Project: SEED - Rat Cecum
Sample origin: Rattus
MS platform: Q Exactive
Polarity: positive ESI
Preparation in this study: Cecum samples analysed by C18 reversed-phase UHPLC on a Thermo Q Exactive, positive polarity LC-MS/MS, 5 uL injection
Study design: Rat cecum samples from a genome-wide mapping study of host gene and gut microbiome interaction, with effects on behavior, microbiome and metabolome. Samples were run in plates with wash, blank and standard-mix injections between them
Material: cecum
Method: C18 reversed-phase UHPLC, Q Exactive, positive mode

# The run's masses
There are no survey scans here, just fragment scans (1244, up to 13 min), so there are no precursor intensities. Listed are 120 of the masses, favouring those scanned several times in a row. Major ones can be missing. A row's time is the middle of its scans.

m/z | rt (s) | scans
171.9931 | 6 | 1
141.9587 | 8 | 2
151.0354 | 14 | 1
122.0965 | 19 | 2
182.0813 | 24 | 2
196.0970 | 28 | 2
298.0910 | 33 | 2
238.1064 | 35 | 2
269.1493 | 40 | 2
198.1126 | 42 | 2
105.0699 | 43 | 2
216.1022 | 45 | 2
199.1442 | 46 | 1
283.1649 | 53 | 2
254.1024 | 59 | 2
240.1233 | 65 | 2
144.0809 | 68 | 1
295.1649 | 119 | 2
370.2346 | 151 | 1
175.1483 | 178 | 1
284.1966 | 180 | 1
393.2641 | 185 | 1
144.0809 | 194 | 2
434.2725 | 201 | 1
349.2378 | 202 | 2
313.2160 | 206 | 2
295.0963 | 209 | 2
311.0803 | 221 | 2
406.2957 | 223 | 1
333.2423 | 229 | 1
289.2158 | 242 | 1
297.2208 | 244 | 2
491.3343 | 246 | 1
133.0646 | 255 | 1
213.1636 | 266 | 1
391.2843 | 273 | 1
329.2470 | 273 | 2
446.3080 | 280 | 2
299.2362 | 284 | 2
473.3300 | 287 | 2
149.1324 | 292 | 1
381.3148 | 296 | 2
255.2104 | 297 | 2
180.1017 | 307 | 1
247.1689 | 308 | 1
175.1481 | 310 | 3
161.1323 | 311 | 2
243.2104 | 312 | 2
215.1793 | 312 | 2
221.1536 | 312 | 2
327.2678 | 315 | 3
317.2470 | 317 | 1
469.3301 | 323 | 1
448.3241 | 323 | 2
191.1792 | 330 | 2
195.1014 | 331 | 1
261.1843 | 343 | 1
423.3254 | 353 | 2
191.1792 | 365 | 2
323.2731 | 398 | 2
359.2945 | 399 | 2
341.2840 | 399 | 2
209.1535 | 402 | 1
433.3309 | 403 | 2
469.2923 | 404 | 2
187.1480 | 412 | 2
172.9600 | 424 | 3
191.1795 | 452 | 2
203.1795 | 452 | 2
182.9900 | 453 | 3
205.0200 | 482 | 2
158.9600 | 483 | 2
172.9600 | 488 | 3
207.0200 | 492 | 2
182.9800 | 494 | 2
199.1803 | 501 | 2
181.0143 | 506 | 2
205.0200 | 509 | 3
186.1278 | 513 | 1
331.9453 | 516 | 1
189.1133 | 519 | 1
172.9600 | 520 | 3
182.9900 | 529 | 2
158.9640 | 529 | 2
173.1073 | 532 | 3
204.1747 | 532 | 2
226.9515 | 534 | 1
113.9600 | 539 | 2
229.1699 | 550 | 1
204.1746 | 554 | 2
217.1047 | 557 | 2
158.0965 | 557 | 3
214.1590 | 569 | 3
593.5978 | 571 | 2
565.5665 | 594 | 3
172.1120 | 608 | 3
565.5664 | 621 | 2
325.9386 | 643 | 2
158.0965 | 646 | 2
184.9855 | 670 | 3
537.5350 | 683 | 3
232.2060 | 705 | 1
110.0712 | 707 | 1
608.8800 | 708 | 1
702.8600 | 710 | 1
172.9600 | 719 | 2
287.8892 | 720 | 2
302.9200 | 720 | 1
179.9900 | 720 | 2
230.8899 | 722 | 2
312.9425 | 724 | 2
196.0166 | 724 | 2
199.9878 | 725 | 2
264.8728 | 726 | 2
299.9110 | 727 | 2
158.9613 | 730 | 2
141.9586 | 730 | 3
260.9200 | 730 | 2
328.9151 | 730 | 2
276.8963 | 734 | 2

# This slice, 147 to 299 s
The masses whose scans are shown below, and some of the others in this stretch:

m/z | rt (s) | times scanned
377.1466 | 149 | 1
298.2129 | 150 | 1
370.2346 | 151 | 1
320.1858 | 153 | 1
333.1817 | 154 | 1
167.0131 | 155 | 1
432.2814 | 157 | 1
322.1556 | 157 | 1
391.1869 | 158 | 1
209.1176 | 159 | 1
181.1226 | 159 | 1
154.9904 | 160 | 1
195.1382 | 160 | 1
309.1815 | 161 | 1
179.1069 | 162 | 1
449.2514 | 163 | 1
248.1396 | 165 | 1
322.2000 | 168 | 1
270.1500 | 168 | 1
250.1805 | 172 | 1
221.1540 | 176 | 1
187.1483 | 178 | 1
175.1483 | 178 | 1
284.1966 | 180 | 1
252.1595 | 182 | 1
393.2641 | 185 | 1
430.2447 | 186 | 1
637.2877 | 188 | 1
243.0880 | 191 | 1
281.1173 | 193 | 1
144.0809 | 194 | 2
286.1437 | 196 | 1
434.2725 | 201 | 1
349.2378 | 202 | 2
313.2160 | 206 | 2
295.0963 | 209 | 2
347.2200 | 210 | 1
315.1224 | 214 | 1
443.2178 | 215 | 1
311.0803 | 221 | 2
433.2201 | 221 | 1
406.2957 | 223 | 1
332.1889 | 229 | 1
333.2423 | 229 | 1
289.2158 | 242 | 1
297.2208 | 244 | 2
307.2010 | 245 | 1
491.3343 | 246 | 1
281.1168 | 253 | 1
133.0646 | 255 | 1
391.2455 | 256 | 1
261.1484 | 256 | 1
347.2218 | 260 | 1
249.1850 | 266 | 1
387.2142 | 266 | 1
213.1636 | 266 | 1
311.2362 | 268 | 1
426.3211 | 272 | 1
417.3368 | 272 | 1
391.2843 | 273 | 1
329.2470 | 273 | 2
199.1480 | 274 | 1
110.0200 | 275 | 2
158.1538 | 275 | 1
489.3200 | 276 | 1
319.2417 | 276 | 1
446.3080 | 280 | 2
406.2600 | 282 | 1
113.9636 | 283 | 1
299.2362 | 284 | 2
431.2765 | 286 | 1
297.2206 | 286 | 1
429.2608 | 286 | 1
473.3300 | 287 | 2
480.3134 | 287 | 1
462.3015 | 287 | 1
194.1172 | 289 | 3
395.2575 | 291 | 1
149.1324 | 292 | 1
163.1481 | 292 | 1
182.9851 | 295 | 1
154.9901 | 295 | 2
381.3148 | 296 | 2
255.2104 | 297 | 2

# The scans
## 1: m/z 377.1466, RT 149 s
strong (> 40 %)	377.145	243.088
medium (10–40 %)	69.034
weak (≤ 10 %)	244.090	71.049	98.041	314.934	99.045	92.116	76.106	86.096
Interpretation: Likely Riboflavin, Cc1cc2nc3c(=O)[nH]c(=O)nc-3n(CC(O)C(O)C(O)CO)c2cc1C (C17H20N4O6, [M+H]+). Estimated probability 0.89. Class: Pteridines and derivatives.
Peak formulas, by exact mass: 69.034: C4H5O+; 71.049: C4H7O+; 86.096: C5H12N+; 99.045: C5H7O2+; 243.088: C12H11N4O2+ (loss of C5H10O4); 377.145: precursor
Ranked candidates for C17H20N4O6 [M+H]+: 89% Riboflavin, Cc1cc2nc3c(=O)[nH]c(=O)nc-3n(CC(O)C(O)C(O)CO)c2cc1C; 11% none of these

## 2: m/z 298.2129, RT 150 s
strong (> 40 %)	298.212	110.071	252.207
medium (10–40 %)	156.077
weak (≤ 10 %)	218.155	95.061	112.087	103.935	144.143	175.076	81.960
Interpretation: Likely formula C15H27N3O3 ([M+H]+, ion C15H28N3O3+). Estimated probability 0.74.
Peak formulas, by exact mass: 95.061: C5H7N2+; 110.071: C5H8N3+ (loss of C10H20O3); 112.087: C5H10N3+ (loss of C10H18O3); 156.077: C6H10N3O2+ (loss of C9H18O); 252.207: C14H26N3O+ (loss of CH2O2); 298.212: precursor

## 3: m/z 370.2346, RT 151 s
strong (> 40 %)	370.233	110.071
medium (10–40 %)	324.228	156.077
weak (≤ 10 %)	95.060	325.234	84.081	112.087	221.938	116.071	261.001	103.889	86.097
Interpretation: Best ion formula, uncertain: C18H32N3O5+. Estimated probability 0.84. Class: Carboxylic acids and derivatives.
Peak formulas, by exact mass: 84.081: C5H10N+; 86.097: C5H12N+; 95.060: C5H7N2+; 110.071: C5H8N3+; 112.087: C5H10N3+; 116.071: C5H10NO2+; 156.077: C6H10N3O2+; 324.228: C17H30N3O3+ (loss of CH2O2); 370.233: precursor

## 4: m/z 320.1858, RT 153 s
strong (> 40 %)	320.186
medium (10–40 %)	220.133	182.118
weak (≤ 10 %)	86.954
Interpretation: Best ion formula, uncertain: C18H26NO4+. Estimated probability 0.54.
Peak formulas, by exact mass: 182.118: C10H16NO2+ (loss of C8H10O2); 220.133: C13H18NO2+ (loss of C5H8O2); 320.186: precursor
Ranked candidates for C18H25NO4 [M+H]+: 11% Cc1ccc(CC2(C(=O)O)CCCN2C(=O)OC(C)(C)C)cc1; 89% none of these

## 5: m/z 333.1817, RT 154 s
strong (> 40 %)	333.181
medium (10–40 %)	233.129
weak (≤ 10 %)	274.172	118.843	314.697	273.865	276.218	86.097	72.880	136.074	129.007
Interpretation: Best ion formula, uncertain: C18H25N2O4+. This scan alone may not settle the call. Estimated probability 0.80.
Peak formulas, by exact mass: 86.097: C5H12N+; 233.129: C13H17N2O2+ (loss of C5H8O2); 333.181: precursor

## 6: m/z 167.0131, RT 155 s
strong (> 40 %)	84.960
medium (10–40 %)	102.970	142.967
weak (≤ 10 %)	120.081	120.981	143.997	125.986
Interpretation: Likely inorganic or metal-containing ion. Estimated probability 0.80.

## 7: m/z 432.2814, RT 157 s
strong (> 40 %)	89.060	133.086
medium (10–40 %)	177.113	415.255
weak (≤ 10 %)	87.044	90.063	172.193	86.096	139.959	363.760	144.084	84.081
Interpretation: Likely Nonaethylene glycol, OCCOCCOCCOCCOCCOCCOCCOCCOCCO (C18H38O10, [M+NH4]+). Estimated probability 0.87. Class: Organooxygen compounds.
Peak formulas, by exact mass: 87.044: C4H7O2+; 89.060: C4H9O2+; 133.086: C6H13O3+; 177.113: C8H17O4+; 415.255: C18H39O10+ (loss of NH3)
Ranked candidates for C18H38O10 [M+NH4]+: 87% Nonaethylene glycol, OCCOCCOCCOCCOCCOCCOCCOCCOCCO; 13% none of these

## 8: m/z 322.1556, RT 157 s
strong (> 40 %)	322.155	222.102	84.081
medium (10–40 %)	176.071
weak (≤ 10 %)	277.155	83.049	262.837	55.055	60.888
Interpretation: Low-mass fragments fit 84.081 C5H10N+, 83.049 C5H7O+, 55.055 C4H7+. Possible markers: 84.081 (lysine or pipecolate immonium). Candidate ion formulas, none certain: C19H20N3O2+, score 0.24.

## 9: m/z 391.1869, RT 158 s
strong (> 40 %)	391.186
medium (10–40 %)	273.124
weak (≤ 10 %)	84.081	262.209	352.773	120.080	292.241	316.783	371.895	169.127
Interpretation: Low-mass fragments fit 120.080 C8H10N+, 84.081 C5H10N+. Candidate ion formulas, none certain: C20H27N2O6+, score 0.16.

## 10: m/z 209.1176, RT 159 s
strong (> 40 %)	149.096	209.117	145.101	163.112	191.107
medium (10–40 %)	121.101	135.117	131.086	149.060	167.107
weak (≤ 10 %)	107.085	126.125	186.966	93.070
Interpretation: Tentatively 12-hydroxyjasmonic acid, O=C(O)CC1CCC(=O)C1CC=CCCO or a related isomer (C12H18O4, [M+H-H2O]+). Estimated probability 0.61.
Peak formulas, by exact mass: 93.070: C7H9+ (loss of C5H8O3); 107.085: C8H11+ (loss of C4H6O3); 121.101: C9H13+ (loss of C3H4O3); 131.086: C10H11+ (loss of C2H6O3); 135.117: C10H15+ (loss of C2H2O3); 145.101: C11H13+ (loss of CH2O2 + H2O); 149.060: C9H9O2+ (loss of C3H8O); 149.096: C10H13O+ (loss of C2H4O2); 163.112: C11H15O+ (loss of CH2O2); 167.107: C10H15O2+ (loss of C2H2O); 191.107: C12H15O2+ (loss of H2O); 209.117: precursor
Ranked candidates for C12H18O4 [M+H-H2O]+: 22% 12-hydroxyjasmonic acid, O=C(O)CC1CCC(=O)C1CC=CCCO; 6% 4'-hydroxyjasmonic acid, CC(O)C=CCC1C(=O)CCC1CC(=O)O; 72% none of these

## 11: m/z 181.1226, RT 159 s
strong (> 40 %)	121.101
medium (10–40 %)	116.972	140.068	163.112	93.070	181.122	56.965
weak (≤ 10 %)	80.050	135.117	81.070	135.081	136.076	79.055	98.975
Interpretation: Likely formula C11H16O2 ([M+H]+, ion C11H17O2+). Estimated probability 0.80.
Peak formulas, by exact mass: 79.055: C6H7+ (loss of C5H10O2); 81.070: C6H9+ (loss of C5H8O2); 93.070: C7H9+ (loss of C4H8O2); 121.101: C9H13+ (loss of C2H4O2); 135.081: C9H11O+ (loss of C2H6O); 135.117: C10H15+ (loss of CH2O2); 163.112: C11H15O+ (loss of H2O); 181.122: precursor
Ranked candidates for C11H16O2 [M+H]+: 29% Dihydroactinidiolide, CC1(C)CCCC2(C)OC(=O)C=C12; 8% 5,6,7a-trimethyl-3,3a,4,7-tetrahydro-1-benzofuran-2-one, CC1=C(C)CC2(C)OC(=O)CC2C1; 5% O=C1CC2CCCC3CCCC32O1; 4% 6,6,8-trimethyl-2-oxabicyclo[3.3.1]non-7-en-3-one, CC1=CC(C)(C)C2CC(=O)OC1C2; 3% 7-oxatricyclo[4.3.3.01,6]dodecan-8-one, O=C1CC23CCCCC2(CCC3)O1; 51% none of these

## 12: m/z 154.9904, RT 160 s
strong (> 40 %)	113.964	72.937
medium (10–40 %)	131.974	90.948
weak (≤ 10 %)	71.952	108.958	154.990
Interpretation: Likely inorganic or metal-containing ion. Estimated probability 0.80.

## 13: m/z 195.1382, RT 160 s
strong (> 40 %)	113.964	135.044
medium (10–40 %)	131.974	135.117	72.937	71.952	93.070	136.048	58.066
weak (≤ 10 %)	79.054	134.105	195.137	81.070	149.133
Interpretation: Likely formula C12H18O2 ([M+H]+, ion C12H19O2+). Much of the strong signal is not assigned to this ion.

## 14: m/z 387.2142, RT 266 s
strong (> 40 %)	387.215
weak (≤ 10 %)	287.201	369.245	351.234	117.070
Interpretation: Best ion formula, uncertain: C21H32NaO5+.

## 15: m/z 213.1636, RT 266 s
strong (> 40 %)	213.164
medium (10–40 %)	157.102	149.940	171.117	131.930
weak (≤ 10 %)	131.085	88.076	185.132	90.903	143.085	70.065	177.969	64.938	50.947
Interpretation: Mass differences fit C2H4 to 185.132, C3H6 to 171.117, C4H8 to 157.102. Low-mass fragments fit 171.117 C13H15+, 157.102 C12H13+, 143.085 C11H11+, 131.085 C10H11+.

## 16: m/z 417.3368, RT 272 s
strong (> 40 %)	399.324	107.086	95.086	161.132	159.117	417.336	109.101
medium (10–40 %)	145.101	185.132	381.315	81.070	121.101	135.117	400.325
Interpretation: Composition C27H45O3+; not identified further. Estimated probability 0.99. Class: Steroids and steroid derivatives.
Peak formulas, by exact mass: 81.070: C6H9+; 95.086: C7H11+; 107.086: C8H11+; 109.101: C8H13+; 121.101: C9H13+; 135.117: C10H15+; 145.101: C11H13+; 159.117: C12H15+; 161.132: C12H17+; 185.132: C14H17+; 381.315: C27H41O+ (loss of 2 H2O); 417.336: precursor
Ranked candidates for C27H44O3 [M+H]+: 21% CC1=C(CCC(C)CO)OC2CC3C4CCC5CC(O)CCC5(C)C4CCC3(C)C12; 7% Secalciferol, C=C1CCC(O)CC1=CC=C1CCCC2(C)C1CCC2C(C)CCC(O)C(C)(C)O; 4% Calcitriol, C=C1C(=CC=C2CCCC3(C)C2CCC3C(C)CCCC(C)(C)O)CC(O)CC1O; 4% epoxy-7alpha-hydroxycholesterol, CC(CCC1OC1(C)C)C1CCC2C3C(O)C=C4CC(O)CCC4(C)C3CCC12C; 3% CC1CCC2(CC3OC4C5CCC6CC(O)CCC6(C)C5CCC4(C)C3C2C)OC1 (in silico); 61% none of these

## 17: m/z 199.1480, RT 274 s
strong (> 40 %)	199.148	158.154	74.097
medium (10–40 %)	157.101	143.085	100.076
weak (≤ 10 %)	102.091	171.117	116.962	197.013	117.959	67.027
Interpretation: Composition C15H19+; not identified further. This scan alone may not settle the call.

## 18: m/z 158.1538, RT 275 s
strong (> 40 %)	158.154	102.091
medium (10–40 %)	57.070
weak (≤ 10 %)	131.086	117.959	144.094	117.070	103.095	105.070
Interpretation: Likely formula C9H19NO ([M+H]+, ion C9H20NO+). This scan alone may not settle the call. Estimated probability 0.93.
Peak formulas, by exact mass: 57.070: C4H9+ (loss of C5H11NO); 102.091: C5H12NO+ (loss of C4H8); 158.154: precursor

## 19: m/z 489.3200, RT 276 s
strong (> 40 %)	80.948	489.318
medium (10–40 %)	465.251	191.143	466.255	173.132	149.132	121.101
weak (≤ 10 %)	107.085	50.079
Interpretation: Low-mass fragments fit 173.132 C13H17+, 149.132 C11H17+, 121.101 C9H13+, 107.085 C8H11+.

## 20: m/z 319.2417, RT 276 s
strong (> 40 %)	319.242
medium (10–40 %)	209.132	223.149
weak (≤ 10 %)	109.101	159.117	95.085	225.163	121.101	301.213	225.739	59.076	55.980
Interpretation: Best ion formula, uncertain: C24H31+. This scan alone may not settle the call. Estimated probability 0.74.
Peak formulas, by exact mass: 95.085: C7H11+; 109.101: C8H13+; 121.101: C9H13+ (loss of C15H18); 159.117: C12H15+ (loss of C12H16); 209.132: C16H17+ (loss of C8H14); 223.149: C17H19+ (loss of C7H12); 225.163: C17H21+ (loss of C7H10); 319.242: precursor

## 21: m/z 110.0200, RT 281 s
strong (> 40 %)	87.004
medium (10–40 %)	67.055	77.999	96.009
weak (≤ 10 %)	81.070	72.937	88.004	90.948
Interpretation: Unassigned.

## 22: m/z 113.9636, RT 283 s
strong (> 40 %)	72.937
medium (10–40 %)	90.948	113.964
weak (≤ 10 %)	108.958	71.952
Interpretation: Likely iron adduct ion: FeC2H4NO+. Estimated probability 0.97.

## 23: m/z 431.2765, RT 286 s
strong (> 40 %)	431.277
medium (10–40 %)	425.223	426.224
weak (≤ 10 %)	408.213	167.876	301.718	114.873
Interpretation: Composition C24H40NaO5+; not identified further. This scan alone may not settle the call.

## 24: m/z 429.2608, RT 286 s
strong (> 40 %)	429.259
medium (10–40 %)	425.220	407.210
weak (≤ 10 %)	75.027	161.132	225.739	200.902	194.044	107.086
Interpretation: Best ion formula, uncertain: C24H38NaO5+. This scan alone may not settle the call.

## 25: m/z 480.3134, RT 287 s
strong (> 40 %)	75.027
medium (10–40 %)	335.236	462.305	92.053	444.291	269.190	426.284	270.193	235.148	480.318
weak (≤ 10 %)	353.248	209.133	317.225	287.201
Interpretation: [M+H]+ of C27H45NO4S; best candidate, uncertain: CSCCNC(=O)CCC(C)C1CCC2C3C(=O)CC4CC(O)CCC4(C)C3CC(O)C12C. Estimated probability 0.55.
Peak formulas, by exact mass: 75.027: C3H7S+; 92.053: C3H10NS+; 209.133: C16H17+; 235.148: C18H19+; 269.190: C19H25O+; 287.201: C19H27O2+ (loss of C8H19NO2S); 335.236: C24H31O+; 353.248: C24H33O2+; 426.284: C27H40NOS+ (loss of 3 H2O); 462.305: C27H44NO3S+ (loss of H2O); 480.318: precursor
Ranked candidates for C27H45NO4S [M+H]+: 55% CSCCNC(=O)CCC(C)C1CCC2C3C(=O)CC4CC(O)CCC4(C)C3CC(O)C12C; 45% none of these

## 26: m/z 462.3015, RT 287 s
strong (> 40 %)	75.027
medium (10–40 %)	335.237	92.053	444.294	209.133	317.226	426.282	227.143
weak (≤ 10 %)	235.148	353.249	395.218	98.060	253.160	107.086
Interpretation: Elutes with scan 25, and together they fit one molecule, C27H45NO4S, as [M+H]+ there and [M+H-H2O]+ here. [M+H-H2O]+ of C27H45NO4S; best candidate, uncertain: CSCCNC(=O)CCC(C)C1CCC2C3C(=O)CC4CC(O)CCC4(C)C3CC(O)C12C. Estimated probability 0.58.
Peak formulas, by exact mass: 75.027: C3H7S+; 92.053: C3H10NS+; 209.133: C16H17+; 227.143: C16H19O+; 235.148: C18H19+; 317.226: C24H29+; 335.237: C24H31O+; 426.282: C27H40NOS+ (loss of 2 H2O); 444.294: C27H42NO2S+ (loss of H2O)
Ranked candidates for C27H45NO4S [M+H-H2O]+: 58% CSCCNC(=O)CCC(C)C1CCC2C3C(=O)CC4CC(O)CCC4(C)C3CC(O)C12C; 42% none of these

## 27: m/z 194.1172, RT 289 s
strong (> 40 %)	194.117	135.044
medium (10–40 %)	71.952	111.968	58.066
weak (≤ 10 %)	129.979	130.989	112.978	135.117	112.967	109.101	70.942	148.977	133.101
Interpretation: Likely formula C11H16NO2 ([M]+, ion C11H16NO2+). Estimated probability 0.80.
Peak formulas, by exact mass: 58.066: C3H8N+ (loss of C8H8O2); 109.101: C8H13+ (loss of C3H3NO2); 135.044: C8H7O2+ (loss of C3H9N); 135.117: C10H15+ (loss of CHNO2); 194.117: precursor
Ranked candidates for C11H16NO2 [M]+: 48% (4-carboxyphenyl)methyl-trimethylazanium, C[N+](C)(C)Cc1ccc(C(=O)O)cc1; 3% (3-carboxyphenyl)methyl-trimethylazanium, C[N+](C)(C)Cc1cccc(C(=O)O)c1; 49% none of these

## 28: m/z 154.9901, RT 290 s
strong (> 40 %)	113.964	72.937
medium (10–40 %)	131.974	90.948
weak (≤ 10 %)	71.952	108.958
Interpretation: Likely inorganic or metal-containing ion. Estimated probability 0.80.

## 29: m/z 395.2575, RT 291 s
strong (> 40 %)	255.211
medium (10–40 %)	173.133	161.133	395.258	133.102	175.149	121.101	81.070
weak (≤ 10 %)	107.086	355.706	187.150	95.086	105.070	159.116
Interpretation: Best ion formula, uncertain: C26H35O3+. This ion alone may not settle the call. Estimated probability 0.90.
Peak formulas, by exact mass: 81.070: C6H9+; 95.086: C7H11+; 105.070: C8H9+; 107.086: C8H11+; 121.101: C9H13+; 133.102: C10H13+; 159.116: C12H15+; 161.133: C12H17+; 173.133: C13H17+; 255.211: C19H27+ (loss of C7H8O3); 395.258: precursor

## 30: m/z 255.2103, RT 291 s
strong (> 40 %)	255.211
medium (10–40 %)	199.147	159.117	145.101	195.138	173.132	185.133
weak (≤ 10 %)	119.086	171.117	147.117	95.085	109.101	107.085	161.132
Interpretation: Composition C19H27+; not identified further. Estimated probability 0.96.
Peak formulas, by exact mass: 95.085: C7H11+ (loss of C12H16); 107.085: C8H11+ (loss of C11H16); 109.101: C8H13+ (loss of C11H14); 119.086: C9H11+ (loss of C10H16); 145.101: C11H13+ (loss of C8H14); 147.117: C11H15+ (loss of C8H12); 159.117: C12H15+ (loss of C7H12); 161.132: C12H17+ (loss of C7H10); 171.117: C13H15+ (loss of C6H12); 173.132: C13H17+ (loss of C6H10); 185.133: C14H17+ (loss of C5H10); 255.211: precursor

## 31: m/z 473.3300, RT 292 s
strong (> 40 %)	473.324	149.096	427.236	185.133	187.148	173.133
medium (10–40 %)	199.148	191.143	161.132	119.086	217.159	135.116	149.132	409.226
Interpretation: Low-mass fragments fit 173.133 C13H17+, 161.132 C12H17+, 149.132 C11H17+, 149.096 C10H13O+, 135.116 C10H15+, 119.086 C9H11+.

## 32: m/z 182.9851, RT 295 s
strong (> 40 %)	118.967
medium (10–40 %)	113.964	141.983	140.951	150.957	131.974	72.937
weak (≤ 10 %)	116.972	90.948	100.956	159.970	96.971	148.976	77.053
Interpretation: Likely inorganic or metal-containing ion. Estimated probability 0.80.

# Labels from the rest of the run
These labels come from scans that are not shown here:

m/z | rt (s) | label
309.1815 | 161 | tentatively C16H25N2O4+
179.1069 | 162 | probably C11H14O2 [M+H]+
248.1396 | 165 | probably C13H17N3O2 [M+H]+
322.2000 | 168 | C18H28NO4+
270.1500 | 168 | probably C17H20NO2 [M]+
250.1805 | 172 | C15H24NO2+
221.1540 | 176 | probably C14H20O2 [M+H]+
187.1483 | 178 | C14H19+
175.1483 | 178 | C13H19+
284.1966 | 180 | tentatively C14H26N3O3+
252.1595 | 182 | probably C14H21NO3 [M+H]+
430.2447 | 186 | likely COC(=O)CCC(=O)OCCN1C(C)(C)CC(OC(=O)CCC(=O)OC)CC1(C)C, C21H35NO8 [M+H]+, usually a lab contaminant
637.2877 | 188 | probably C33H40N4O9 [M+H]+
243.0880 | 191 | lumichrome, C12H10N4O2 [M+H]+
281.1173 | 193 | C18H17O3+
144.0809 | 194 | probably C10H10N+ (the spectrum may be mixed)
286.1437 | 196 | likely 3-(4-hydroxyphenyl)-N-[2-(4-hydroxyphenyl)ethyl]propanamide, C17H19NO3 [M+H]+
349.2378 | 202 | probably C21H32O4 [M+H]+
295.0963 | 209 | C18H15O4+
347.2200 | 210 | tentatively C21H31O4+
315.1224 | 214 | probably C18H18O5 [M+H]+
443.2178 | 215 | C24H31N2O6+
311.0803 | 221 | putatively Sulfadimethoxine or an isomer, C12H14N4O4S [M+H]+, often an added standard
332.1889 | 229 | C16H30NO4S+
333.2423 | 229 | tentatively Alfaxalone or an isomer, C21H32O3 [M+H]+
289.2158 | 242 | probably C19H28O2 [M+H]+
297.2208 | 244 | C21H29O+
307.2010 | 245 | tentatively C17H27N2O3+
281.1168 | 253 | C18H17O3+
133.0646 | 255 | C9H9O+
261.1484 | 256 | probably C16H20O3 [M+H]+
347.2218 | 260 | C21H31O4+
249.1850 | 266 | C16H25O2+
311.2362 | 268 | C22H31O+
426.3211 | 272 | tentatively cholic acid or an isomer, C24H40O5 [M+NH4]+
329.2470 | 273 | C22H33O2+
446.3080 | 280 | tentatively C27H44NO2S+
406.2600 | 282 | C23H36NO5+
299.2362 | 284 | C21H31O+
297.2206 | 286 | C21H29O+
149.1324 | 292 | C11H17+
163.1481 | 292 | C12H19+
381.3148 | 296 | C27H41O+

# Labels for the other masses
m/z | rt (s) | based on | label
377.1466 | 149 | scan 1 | likely Riboflavin, C17H20N4O6 [M+H]+
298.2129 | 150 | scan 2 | probably C15H27N3O3 [M+H]+
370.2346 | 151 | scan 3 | tentatively C18H32N3O5+
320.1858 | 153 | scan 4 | tentatively C18H26NO4+
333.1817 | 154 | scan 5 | tentatively C18H25N2O4+
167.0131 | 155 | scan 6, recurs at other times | probably an inorganic or metal-containing ion (perhaps background, or a peak's tail)
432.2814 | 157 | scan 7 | likely Nonaethylene glycol, C18H38O10 [M+NH4]+, usually a lab contaminant
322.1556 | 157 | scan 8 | unknown
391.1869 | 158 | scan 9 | unknown
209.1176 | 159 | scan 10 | tentatively 12-hydroxyjasmonic acid or an isomer, C12H18O4 [M+H-H2O]+
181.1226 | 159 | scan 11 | probably C11H16O2 [M+H]+
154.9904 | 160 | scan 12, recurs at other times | probably an inorganic or metal-containing ion (perhaps background, or a peak's tail)
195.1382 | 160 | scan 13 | probably C12H18O2 [M+H]+ (the spectrum may be mixed)
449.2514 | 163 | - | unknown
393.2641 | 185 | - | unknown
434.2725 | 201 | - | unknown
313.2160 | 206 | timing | probably [M+H-2H2O]+ of the molecule that gives 349.2378 (C21H32O4)
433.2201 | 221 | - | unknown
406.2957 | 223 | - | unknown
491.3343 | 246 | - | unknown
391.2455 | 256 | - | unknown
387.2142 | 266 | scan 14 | tentatively C21H32NaO5+
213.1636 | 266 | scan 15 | unknown
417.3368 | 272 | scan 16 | C27H45O3+
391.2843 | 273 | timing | probably [M+H-H2O]+ of the molecule that gives 426.3211 (tentatively cholic acid or an isomer)
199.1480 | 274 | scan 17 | probably C15H19+
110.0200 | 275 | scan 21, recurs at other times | unknown (perhaps background, or a peak's tail)
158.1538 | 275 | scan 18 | probably C9H19NO [M+H]+
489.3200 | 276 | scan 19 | unknown
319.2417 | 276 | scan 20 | tentatively C24H31+
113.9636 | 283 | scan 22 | probably an iron adduct ion
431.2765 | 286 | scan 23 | probably C24H40NaO5+
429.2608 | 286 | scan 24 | tentatively C24H38NaO5+
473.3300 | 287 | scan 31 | unknown
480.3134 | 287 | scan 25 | tentatively CSCCNC(=O)CCC(C)C1CCC2C3C(=O)CC4CC(O)CCC4(C)C3CC(O)C12C, C27H45NO4S [M+H]+
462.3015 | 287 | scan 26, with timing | probably [M+H-H2O]+ of the molecule that gives 480.3134 (C27H45NO4S)
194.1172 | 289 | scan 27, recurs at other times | probably C11H16NO2 [M]+ (perhaps background, or a peak's tail)
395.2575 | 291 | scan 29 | tentatively C26H35O3+
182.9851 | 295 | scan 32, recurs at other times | probably an inorganic or metal-containing ion (perhaps background, or a peak's tail)
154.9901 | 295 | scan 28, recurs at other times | probably an inorganic or metal-containing ion (perhaps background, or a peak's tail)
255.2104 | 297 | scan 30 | C19H27+

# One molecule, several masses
- At 202 s, 2 masses probably come from one molecule, C21H32O4: 349.2378 [M+H]+ and 313.2160 [M+H-2H2O]+.
- At 272 s, 2 masses probably come from one molecule, tentatively cholic acid or an isomer (C24H40O5): 426.3211 [M+NH4]+ and 391.2843 [M+H-H2O]+.
- At 287 s, 2 masses probably come from one molecule, tentatively CSCCNC(=O)CCC(C)C1CCC2C3C(=O)CC4CC(O)CCC4(C)C3CC(O)C12C (C27H45NO4S): 480.3134 [M+H]+ and 462.3015 [M+H-H2O]+.